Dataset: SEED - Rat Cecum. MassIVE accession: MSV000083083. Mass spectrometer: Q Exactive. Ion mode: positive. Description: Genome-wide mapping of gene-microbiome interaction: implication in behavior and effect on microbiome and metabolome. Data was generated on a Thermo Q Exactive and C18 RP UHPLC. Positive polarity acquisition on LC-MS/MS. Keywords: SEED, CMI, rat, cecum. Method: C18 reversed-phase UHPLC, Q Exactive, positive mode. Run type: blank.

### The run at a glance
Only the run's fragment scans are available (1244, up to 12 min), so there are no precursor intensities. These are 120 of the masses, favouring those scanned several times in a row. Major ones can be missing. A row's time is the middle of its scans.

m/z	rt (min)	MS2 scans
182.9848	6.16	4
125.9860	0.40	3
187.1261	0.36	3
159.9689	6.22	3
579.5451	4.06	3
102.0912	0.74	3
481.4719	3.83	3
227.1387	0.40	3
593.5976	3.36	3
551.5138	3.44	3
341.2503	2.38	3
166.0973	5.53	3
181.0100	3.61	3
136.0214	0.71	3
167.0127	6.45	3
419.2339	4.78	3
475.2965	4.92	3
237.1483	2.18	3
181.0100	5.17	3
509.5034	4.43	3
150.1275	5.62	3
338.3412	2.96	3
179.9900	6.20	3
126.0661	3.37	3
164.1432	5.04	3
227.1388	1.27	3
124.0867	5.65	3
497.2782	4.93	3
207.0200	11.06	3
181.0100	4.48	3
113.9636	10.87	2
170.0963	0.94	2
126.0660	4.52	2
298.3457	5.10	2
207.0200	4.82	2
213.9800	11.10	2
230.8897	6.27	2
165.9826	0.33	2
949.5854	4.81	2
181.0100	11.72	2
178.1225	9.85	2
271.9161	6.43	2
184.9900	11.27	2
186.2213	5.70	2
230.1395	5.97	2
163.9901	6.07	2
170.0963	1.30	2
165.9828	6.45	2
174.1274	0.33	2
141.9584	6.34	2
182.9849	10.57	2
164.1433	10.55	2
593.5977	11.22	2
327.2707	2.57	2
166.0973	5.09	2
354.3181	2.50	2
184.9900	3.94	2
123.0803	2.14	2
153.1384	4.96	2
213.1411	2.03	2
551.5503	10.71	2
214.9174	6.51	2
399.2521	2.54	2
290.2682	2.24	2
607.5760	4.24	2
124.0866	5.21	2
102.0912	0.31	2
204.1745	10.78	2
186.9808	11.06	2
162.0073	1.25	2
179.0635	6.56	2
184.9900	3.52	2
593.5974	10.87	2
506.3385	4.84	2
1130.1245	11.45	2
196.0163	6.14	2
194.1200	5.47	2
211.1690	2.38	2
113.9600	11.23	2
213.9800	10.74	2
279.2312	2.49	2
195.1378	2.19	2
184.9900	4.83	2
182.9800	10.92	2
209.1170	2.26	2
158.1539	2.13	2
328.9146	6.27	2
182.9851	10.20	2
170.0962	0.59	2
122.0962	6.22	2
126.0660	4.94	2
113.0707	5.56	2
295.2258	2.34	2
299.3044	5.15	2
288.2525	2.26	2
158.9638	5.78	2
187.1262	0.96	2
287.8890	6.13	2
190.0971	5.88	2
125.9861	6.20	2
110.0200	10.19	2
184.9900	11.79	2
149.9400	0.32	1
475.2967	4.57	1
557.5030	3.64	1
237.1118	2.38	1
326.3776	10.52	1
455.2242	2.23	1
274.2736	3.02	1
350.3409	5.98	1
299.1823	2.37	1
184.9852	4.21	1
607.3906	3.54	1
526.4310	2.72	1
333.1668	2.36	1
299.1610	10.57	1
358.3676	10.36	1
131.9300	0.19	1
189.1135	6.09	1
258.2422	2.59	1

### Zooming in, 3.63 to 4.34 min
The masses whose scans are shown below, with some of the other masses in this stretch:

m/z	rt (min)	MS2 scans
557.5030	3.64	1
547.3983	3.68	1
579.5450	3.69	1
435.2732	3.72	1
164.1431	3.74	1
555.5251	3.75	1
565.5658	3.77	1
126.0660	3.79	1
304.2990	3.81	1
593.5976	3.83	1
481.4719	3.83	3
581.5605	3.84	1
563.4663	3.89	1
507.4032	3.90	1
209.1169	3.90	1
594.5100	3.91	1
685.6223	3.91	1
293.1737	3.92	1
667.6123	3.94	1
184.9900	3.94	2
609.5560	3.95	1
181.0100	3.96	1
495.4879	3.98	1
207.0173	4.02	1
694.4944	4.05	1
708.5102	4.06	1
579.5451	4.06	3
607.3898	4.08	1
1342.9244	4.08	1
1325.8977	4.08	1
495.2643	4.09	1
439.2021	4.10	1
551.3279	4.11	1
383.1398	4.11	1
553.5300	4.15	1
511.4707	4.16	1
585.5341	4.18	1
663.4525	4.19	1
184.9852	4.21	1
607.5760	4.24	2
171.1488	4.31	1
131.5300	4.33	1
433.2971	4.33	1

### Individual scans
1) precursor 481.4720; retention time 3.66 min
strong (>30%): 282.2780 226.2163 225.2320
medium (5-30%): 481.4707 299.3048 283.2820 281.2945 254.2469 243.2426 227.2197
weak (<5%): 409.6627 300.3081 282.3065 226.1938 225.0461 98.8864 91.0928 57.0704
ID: Ion C30H61N2O2+, likely [M+H]+ of C30H60N2O2; structure open.
Annotated peaks:
  481.4707 = C30H61N2O2+ precursor
  299.3048 = C18H39N2O+
  282.2780 = C18H36NO+
  281.2945 = C18H37N2+
  254.2469 = C16H32NO+
  243.2426 = C14H31N2O+
  226.2163 = C14H28NO+
  225.2320 = C14H29N2+
Ranked candidates for C30H60N2O2 [M+H]+:
  0.18 CCCCCCCCCCCCCCCC(=O)NCCNC(=O)CCCCCCCCCCC (in silico)
  0.82 none of these

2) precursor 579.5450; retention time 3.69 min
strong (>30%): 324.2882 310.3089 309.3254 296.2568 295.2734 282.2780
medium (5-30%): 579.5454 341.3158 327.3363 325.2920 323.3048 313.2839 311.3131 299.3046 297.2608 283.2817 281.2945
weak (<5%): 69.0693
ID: Ion C36H71N2O3+, likely [M+H]+ of C36H70N2O3; structure open.
Annotated peaks:
  579.5454 = C36H71N2O3+ precursor
  341.3158 = C20H41N2O2+
  327.3363 = C20H43N2O+
  324.2882 = C20H38NO2+
  323.3048 = C20H39N2O+
  313.2839 = C18H37N2O2+
  310.3089 = C20H40NO+
  309.3254 = C20H41N2+
  299.3046 = C18H39N2O+
  295.2734 = C18H35N2O+
  282.2780 = C18H36NO+
  281.2945 = C18H37N2+
Ranked candidates for C36H70N2O3 [M+H]+:
  0.13 CCCCCCCCCCCCCCCC(=O)NCCN(C(C)=O)C(=O)CCCCCCCCCCCCCCC (in silico)
  0.03 CCCCCCCCCCCCCCCC(=O)N(CCNC(C)=O)C(=O)CCCCCCCCCCCCCCC (in silico)
  0.84 none of these

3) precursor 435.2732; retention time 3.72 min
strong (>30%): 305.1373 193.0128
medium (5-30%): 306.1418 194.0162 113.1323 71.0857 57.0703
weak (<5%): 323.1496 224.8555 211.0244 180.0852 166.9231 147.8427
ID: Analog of Dioctyl Phthalate (CCCCCCCCOC(=O)c1ccccc1C(=O)OCCCCCCCC); mass difference +43.9898, +CO2. Likely C25H38O6, observed as [M+H]+. Treat the relationship as a lead only.
Annotated peaks:
  323.1496 = C17H23O6+
  305.1373 = C17H21O5+
  211.0244 = C9H7O6+
  193.0128 = C9H5O5+
  113.1323 = C8H17+
  71.0857 = C5H11+
  57.0703 = C4H9+

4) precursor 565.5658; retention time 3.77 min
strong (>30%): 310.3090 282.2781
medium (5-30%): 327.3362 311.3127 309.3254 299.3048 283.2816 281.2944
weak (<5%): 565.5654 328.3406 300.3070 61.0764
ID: Ion C36H73N2O2+, likely [M+H]+ of C36H72N2O2; structure open. Class: Fatty Acyls.
Annotated peaks:
  565.5654 = C36H73N2O2+ precursor
  327.3362 = C20H43N2O+
  310.3090 = C20H40NO+
  309.3254 = C20H41N2+
  299.3048 = C18H39N2O+
  282.2781 = C18H36NO+
  281.2944 = C18H37N2+
Ranked candidates for C36H72N2O2 [M+H]+:
  0.56 N-[2-(hexadecanoylamino)ethyl]octadecanamide, CCCCCCCCCCCCCCCCCC(=O)NCCNC(=O)CCCCCCCCCCCCCCC
  0.44 none of these

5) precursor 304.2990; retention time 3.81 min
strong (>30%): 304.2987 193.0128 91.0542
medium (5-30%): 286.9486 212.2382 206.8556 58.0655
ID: Composition C21H38N+; not identified further.

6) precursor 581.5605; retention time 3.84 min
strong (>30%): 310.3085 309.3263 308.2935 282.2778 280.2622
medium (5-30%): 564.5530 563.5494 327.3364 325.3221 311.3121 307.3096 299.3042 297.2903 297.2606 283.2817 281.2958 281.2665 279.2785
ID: Ion C36H73N2O3+, likely [M+H]+ of C36H72N2O3; structure open.
Annotated peaks:
  563.5494 = C36H71N2O2+ (H2O lost)
  327.3364 = C20H43N2O+
  325.3221 = C20H41N2O+
  309.3263 = C20H41N2+
  308.2935 = C20H38NO+
  307.3096 = C20H39N2+
  299.3042 = C18H39N2O+
  297.2903 = C18H37N2O+
  282.2778 = C18H36NO+
  281.2958 = C18H37N2+
  280.2622 = C18H34NO+
  279.2785 = C18H35N2+

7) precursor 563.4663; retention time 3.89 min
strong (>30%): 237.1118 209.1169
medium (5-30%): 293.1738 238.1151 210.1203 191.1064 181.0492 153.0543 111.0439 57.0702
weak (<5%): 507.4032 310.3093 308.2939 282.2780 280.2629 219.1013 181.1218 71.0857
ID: Composition C35H63O5+; not identified further.
Annotated peaks:
  293.1738 = C17H25O4+
  237.1118 = C13H17O4+
  219.1013 = C13H15O3+
  209.1169 = C12H17O3+
  191.1064 = C12H15O2+
  181.0492 = C9H9O4+
  153.0543 = C8H9O3+
  111.0439 = C6H7O2+
  57.0702 = C4H9+

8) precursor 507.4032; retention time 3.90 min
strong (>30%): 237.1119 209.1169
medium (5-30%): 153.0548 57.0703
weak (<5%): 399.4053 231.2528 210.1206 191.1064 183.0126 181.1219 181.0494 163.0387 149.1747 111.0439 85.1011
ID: Composition C31H55O5+; not identified further.
Annotated peaks:
  237.1119 = C13H17O4+
  209.1169 = C12H17O3+
  153.0548 = C8H9O3+
  57.0703 = C4H9+

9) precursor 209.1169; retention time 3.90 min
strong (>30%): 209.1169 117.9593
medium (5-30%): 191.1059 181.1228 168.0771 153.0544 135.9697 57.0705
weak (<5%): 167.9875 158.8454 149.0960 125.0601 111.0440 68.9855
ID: Tentative composition C12H17O3+.
Annotated peaks:
  209.1169 = C12H17O3+ precursor
  191.1059 = C12H15O2+ (H2O lost)
  181.1228 = C11H17O2+ (CO lost)
  168.0771 = C9H12O3+•
  153.0544 = C8H9O3+ (C4H8 lost)
  149.0960 = C10H13O+ (C2H4O2 lost)
  125.0601 = C7H9O2+ (C5H8O lost)
  111.0440 = C6H7O2+ (C6H10O lost)
  57.0705 = C4H9+

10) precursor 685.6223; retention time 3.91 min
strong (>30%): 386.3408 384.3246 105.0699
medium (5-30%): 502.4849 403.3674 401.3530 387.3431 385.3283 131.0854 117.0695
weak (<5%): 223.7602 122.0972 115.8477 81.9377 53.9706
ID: Ion C44H81N2O3+, likely [M+H]+ of C44H80N2O3; structure open. Class: Fatty Acyls.
Annotated peaks:
  403.3674 = C26H47N2O+
  401.3530 = C26H45N2O+
  386.3408 = C26H44NO+
  384.3246 = C26H42NO+
  131.0854 = C10H11+
  122.0972 = C8H12N+
  117.0695 = C9H9+
  105.0699 = C8H9+

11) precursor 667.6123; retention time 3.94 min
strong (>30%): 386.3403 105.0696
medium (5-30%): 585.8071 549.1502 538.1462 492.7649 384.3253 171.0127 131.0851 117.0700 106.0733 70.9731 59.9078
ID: Tentative composition C44H79N2O2+.
Annotated peaks:
  386.3403 = C26H44NO+
  384.3253 = C26H42NO+
  131.0851 = C10H11+
  117.0700 = C9H9+
  105.0696 = C8H9+
Ranked candidates for C44H78N2O2 [M+H]+:
  0.10 CCCCCCCCC=CCCCCCCCC(=O)NCc1ccc(CNC(=O)CCCCCCCCCCCCCCCCC)cc1 (in silico)
  0.04 CCCCCCCCC=CCCCCCCCC(=O)NCc1cccc(CNC(=O)CCCCCCCCCCCCCCCCC)c1 (in silico)
  0.86 none of these

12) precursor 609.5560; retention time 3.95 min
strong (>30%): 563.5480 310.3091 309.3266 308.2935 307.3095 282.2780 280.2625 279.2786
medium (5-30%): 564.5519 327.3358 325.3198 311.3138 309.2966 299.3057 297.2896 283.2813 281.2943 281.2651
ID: Tentative composition C37H73N2O4+.
Annotated peaks:
  327.3358 = C20H43N2O+
  325.3198 = C20H41N2O+
  310.3091 = C20H40NO+
  309.3266 = C20H41N2+
  308.2935 = C20H38NO+
  307.3095 = C20H39N2+
  299.3057 = C18H39N2O+
  297.2896 = C18H37N2O+
  282.2780 = C18H36NO+
  281.2943 = C18H37N2+
  280.2625 = C18H34NO+
  279.2786 = C18H35N2+

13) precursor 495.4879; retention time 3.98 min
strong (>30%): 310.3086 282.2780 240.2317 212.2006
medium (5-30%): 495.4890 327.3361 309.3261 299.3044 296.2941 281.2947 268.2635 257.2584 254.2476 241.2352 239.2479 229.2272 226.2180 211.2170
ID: Tentative composition C31H63N2O2+.
Annotated peaks:
  495.4890 = C31H63N2O2+ precursor
  327.3361 = C20H43N2O+
  309.3261 = C20H41N2+
  299.3044 = C18H39N2O+
  296.2941 = C19H38NO+
  282.2780 = C18H36NO+
  281.2947 = C18H37N2+
  268.2635 = C17H34NO+
  257.2584 = C15H33N2O+
  254.2476 = C16H32NO+
  240.2317 = C15H30NO+
  239.2479 = C15H31N2+
  229.2272 = C13H29N2O+
  212.2006 = C13H26NO+
  211.2170 = C13H27N2+

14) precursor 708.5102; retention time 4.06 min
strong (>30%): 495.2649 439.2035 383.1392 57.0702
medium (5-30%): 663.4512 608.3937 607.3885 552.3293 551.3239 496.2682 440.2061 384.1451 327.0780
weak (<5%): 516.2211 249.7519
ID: By mass alone: 57.0702 C4H9+. Tentative formulas, best first: C44H71NO4P+ 0.18.

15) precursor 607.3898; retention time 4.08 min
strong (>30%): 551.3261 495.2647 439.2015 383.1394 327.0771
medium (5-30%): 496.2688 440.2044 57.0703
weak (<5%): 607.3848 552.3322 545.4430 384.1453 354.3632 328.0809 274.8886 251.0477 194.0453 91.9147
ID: Ion C38H56O4P+, likely [M+H]+ of C38H55O4P; structure open. Class: Organic phosphoric acids and derivatives.
Annotated peaks:
  607.3848 = C38H56O4P+ precursor
  551.3261 = C34H48O4P+ (C4H8 lost)
  495.2647 = C30H40O4P+
  439.2015 = C26H32O4P+
  383.1394 = C22H24O4P+
  327.0771 = C18H16O4P+
  57.0703 = C4H9+
Ranked candidates for C38H55O4P [M+H]+:
  0.15 CC(C)(C)c1ccc(OP(=O)(Oc2ccc(C(C)(C)C)cc2C(C)(C)C)Oc2ccc(C(C)(C)C)cc2C(C)(C)C)cc1 (in silico)
  0.14 (2-tert-butylphenyl) bis(2,4-ditert-butylphenyl) phosphate, CC(C)(C)c1ccc(OP(=O)(Oc2ccccc2C(C)(C)C)Oc2ccc(C(C)(C)C)cc2C(C)(C)C)c(C(C)(C)C)c1
  0.71 none of these

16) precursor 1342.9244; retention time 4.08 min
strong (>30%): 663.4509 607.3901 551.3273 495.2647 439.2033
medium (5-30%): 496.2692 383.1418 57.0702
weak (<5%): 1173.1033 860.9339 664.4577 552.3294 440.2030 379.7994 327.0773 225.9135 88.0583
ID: [2M+NH4]+ of C42H63O4P, probably Tris(2,4-di-tert-butylphenyl)phosphate, CC(C)(C)c1ccc(OP(=O)(Oc2ccc(C(C)(C)C)cc2C(C)(C)C)Oc2ccc(C(C)(C)C)cc2C(C)(C)C)c(C(C)(C)C)c1. Class: Organic phosphoric acids and derivatives. Another ion of the same compound would help confirm this.
Annotated peaks:
  439.2033 = C26H32O4P+
  327.0773 = C18H16O4P+
  57.0702 = C4H9+ from *C(C)(C)C

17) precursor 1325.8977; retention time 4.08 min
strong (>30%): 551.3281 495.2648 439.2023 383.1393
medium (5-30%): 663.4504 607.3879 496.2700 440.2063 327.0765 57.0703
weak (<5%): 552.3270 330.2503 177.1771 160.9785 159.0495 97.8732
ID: Elutes with scan 16, and together they fit one molecule, C42H63O4P, as [2M+NH4]+ there and [2M+H]+ here. Tentatively Tris(2,4-di-tert-butylphenyl)phosphate, CC(C)(C)c1ccc(OP(=O)(Oc2ccc(C(C)(C)C)cc2C(C)(C)C)Oc2ccc(C(C)(C)C)cc2C(C)(C)C)c(C(C)(C)C)c1 (C42H63O4P, [2M+H]+). Another ion of the same compound would help confirm this.
Annotated peaks:
  57.0703 = C4H9+

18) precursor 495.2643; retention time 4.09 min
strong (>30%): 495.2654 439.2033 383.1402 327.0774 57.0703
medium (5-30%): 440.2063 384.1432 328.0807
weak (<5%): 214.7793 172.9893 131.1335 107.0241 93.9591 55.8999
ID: Composition C30H40O4P+; not identified further. Class: Organic phosphoric acids and derivatives.
Annotated peaks:
  495.2654 = C30H40O4P+ precursor
  439.2033 = C26H32O4P+ (C4H8 lost)
  383.1402 = C22H24O4P+
  327.0774 = C18H16O4P+
  57.0703 = C4H9+

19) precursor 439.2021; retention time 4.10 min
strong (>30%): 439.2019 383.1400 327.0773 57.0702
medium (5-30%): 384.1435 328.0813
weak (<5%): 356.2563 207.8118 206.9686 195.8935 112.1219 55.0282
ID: Ion C26H32O4P+, likely [M+H]+ of C26H31O4P; structure open.
Annotated peaks:
  439.2019 = C26H32O4P+ precursor
  383.1400 = C22H24O4P+ (C4H8 lost)
  327.0773 = C18H16O4P+
  57.0702 = C4H9+

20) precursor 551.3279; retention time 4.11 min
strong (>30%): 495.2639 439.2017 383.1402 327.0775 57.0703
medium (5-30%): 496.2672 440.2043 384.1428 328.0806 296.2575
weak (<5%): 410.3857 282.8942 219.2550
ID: Composition C34H48O4P+; not identified further. Class: Organic phosphoric acids and derivatives.
Annotated peaks:
  495.2639 = C30H40O4P+ (C4H8 lost)
  439.2017 = C26H32O4P+
  383.1402 = C22H24O4P+
  327.0775 = C18H16O4P+
  57.0703 = C4H9+

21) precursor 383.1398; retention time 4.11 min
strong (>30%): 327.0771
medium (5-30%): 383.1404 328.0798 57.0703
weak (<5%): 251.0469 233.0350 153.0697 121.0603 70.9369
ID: Tentatively (2-tert-butylphenyl) diphenyl phosphate, CC(C)(C)c1ccccc1OP(=O)(Oc1ccccc1)Oc1ccccc1 or a related isomer (C22H23O4P, [M+H]+).
Annotated peaks:
  383.1404 = C22H24O4P+ precursor
  327.0771 = C18H16O4P+ (C4H8 lost)
  57.0703 = C4H9+
Ranked candidates for C22H23O4P [M+H]+:
  0.31 (2-tert-butylphenyl) diphenyl phosphate, CC(C)(C)c1ccccc1OP(=O)(Oc1ccccc1)Oc1ccccc1
  0.22 (4-tert-butylphenyl) diphenyl phosphate, CC(C)(C)c1ccc(OP(=O)(Oc2ccccc2)Oc2ccccc2)cc1
  0.47 none of these

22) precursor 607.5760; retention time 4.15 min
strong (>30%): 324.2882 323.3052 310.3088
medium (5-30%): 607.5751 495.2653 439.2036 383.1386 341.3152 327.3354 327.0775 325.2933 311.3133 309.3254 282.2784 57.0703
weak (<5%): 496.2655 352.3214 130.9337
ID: Ion C38H75N2O3+, likely [M+H]+ of C38H74N2O3; structure open. Class: Fatty Acyls.
Annotated peaks:
  607.5751 = C38H75N2O3+ precursor
  341.3152 = C20H41N2O2+
  327.3354 = C20H43N2O+
  324.2882 = C20H38NO2+
  323.3052 = C20H39N2O+
  309.3254 = C20H41N2+
  282.2784 = C18H36NO+
  57.0703 = C4H9+

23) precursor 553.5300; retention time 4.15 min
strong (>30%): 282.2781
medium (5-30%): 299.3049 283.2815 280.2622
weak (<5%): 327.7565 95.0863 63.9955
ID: Ion C34H69N2O3+, likely [M+H]+ of C34H68N2O3; structure open.
Annotated peaks:
  299.3049 = C18H39N2O+
  282.2781 = C18H36NO+
  280.2622 = C18H34NO+
  95.0863 = C7H11+

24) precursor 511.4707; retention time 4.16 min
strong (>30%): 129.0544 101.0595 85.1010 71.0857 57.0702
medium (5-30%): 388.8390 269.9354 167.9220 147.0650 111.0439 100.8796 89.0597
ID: Composition C32H63O4+; not identified further. Class: Fatty Acyls.
Annotated peaks:
  147.0650 = C6H11O4+
  129.0544 = C6H9O3+
  111.0439 = C6H7O2+
  101.0595 = C5H9O2+
  85.1010 = C6H13+
  71.0857 = C5H11+
  57.0702 = C4H9+

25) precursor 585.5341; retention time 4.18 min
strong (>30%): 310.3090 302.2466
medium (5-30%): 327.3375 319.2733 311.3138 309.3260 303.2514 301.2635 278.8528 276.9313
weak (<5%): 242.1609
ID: Ion C38H69N2O2+, likely [M+H]+ of C38H68N2O2; structure open.
Annotated peaks:
  327.3375 = C20H43N2O+
  319.2733 = C20H35N2O+
  310.3090 = C20H40NO+
  309.3260 = C20H41N2+
  302.2466 = C20H32NO+
  301.2635 = C20H33N2+

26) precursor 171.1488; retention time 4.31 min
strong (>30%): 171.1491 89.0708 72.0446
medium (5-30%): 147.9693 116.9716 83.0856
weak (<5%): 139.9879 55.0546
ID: Ion C9H19N2O+, likely [M+H]+ of C9H18N2O; structure open.
Annotated peaks:
  171.1491 = C9H19N2O+ precursor
  89.0708 = C3H9N2O+ (C6H10 lost)
  83.0856 = C6H11+ (C3H8N2O lost)
  72.0446 = C3H6NO+ (C6H13N lost)
  55.0546 = C4H7+
Ranked candidates for C9H18N2O [M+H]+:
  0.46 3-Cyclohexyl-1,1-dimethylurea, CN(C)C(=O)NC1CCCCC1
  0.54 none of these

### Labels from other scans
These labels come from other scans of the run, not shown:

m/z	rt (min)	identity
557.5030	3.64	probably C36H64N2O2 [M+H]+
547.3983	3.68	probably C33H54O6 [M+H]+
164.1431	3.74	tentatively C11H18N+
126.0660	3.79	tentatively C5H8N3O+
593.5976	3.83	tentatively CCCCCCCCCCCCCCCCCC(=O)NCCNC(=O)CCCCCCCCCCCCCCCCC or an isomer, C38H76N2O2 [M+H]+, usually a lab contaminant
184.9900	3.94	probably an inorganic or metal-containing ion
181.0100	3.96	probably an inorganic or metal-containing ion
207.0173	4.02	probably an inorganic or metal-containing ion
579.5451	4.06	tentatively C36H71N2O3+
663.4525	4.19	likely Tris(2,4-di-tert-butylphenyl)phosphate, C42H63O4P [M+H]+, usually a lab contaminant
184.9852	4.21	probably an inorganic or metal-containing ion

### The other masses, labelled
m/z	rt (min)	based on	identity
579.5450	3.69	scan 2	probably C36H70N2O3 [M+H]+
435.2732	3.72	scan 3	probably C25H38O6 [M+H]+
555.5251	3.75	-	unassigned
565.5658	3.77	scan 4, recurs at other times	probably C36H72N2O2 [M+H]+ (perhaps background, or a peak's tail)
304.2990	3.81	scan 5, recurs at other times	probably C21H38N+ (perhaps background, or a peak's tail)
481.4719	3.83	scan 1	probably C30H60N2O2 [M+H]+
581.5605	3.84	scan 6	probably C36H72N2O3 [M+H]+
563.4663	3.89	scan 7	C35H63O5+
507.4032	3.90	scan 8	C31H55O5+
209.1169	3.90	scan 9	tentatively C12H17O3+
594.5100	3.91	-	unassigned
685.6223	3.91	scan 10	probably C44H80N2O3 [M+H]+
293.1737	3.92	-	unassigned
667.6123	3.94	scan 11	tentatively C44H79N2O2+
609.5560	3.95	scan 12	tentatively C37H73N2O4+
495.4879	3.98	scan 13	tentatively C31H63N2O2+
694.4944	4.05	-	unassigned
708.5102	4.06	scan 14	unassigned
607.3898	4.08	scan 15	probably C38H55O4P [M+H]+
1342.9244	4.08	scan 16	likely Tris(2,4-di-tert-butylphenyl)phosphate, C42H63O4P [2M+NH4]+, usually a lab contaminant
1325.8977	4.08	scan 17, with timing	probably [2M+H]+ of the molecule that gives 1342.9244 (likely Tris(2,4-di-tert-butylphenyl)phosphate), usually a lab contaminant
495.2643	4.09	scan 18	C30H40O4P+
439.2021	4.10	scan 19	probably C26H31O4P [M+H]+
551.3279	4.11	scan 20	C34H48O4P+
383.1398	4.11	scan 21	tentatively (2-tert-butylphenyl) diphenyl phosphate or an isomer, C22H23O4P [M+H]+, usually a lab contaminant
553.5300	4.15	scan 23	probably C34H68N2O3 [M+H]+
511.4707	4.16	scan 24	C32H63O4+
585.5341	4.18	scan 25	probably C38H68N2O2 [M+H]+
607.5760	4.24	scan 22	probably C38H74N2O3 [M+H]+
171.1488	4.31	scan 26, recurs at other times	probably C9H18N2O [M+H]+ (perhaps background, or a peak's tail)
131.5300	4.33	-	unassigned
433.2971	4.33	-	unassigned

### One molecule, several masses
- At 4.08 min, 2 masses probably come from one molecule, likely Tris(2,4-di-tert-butylphenyl)phosphate (C42H63O4P), usually a lab contaminant: 1342.9244 [2M+NH4]+ and 1325.8977 [2M+H]+.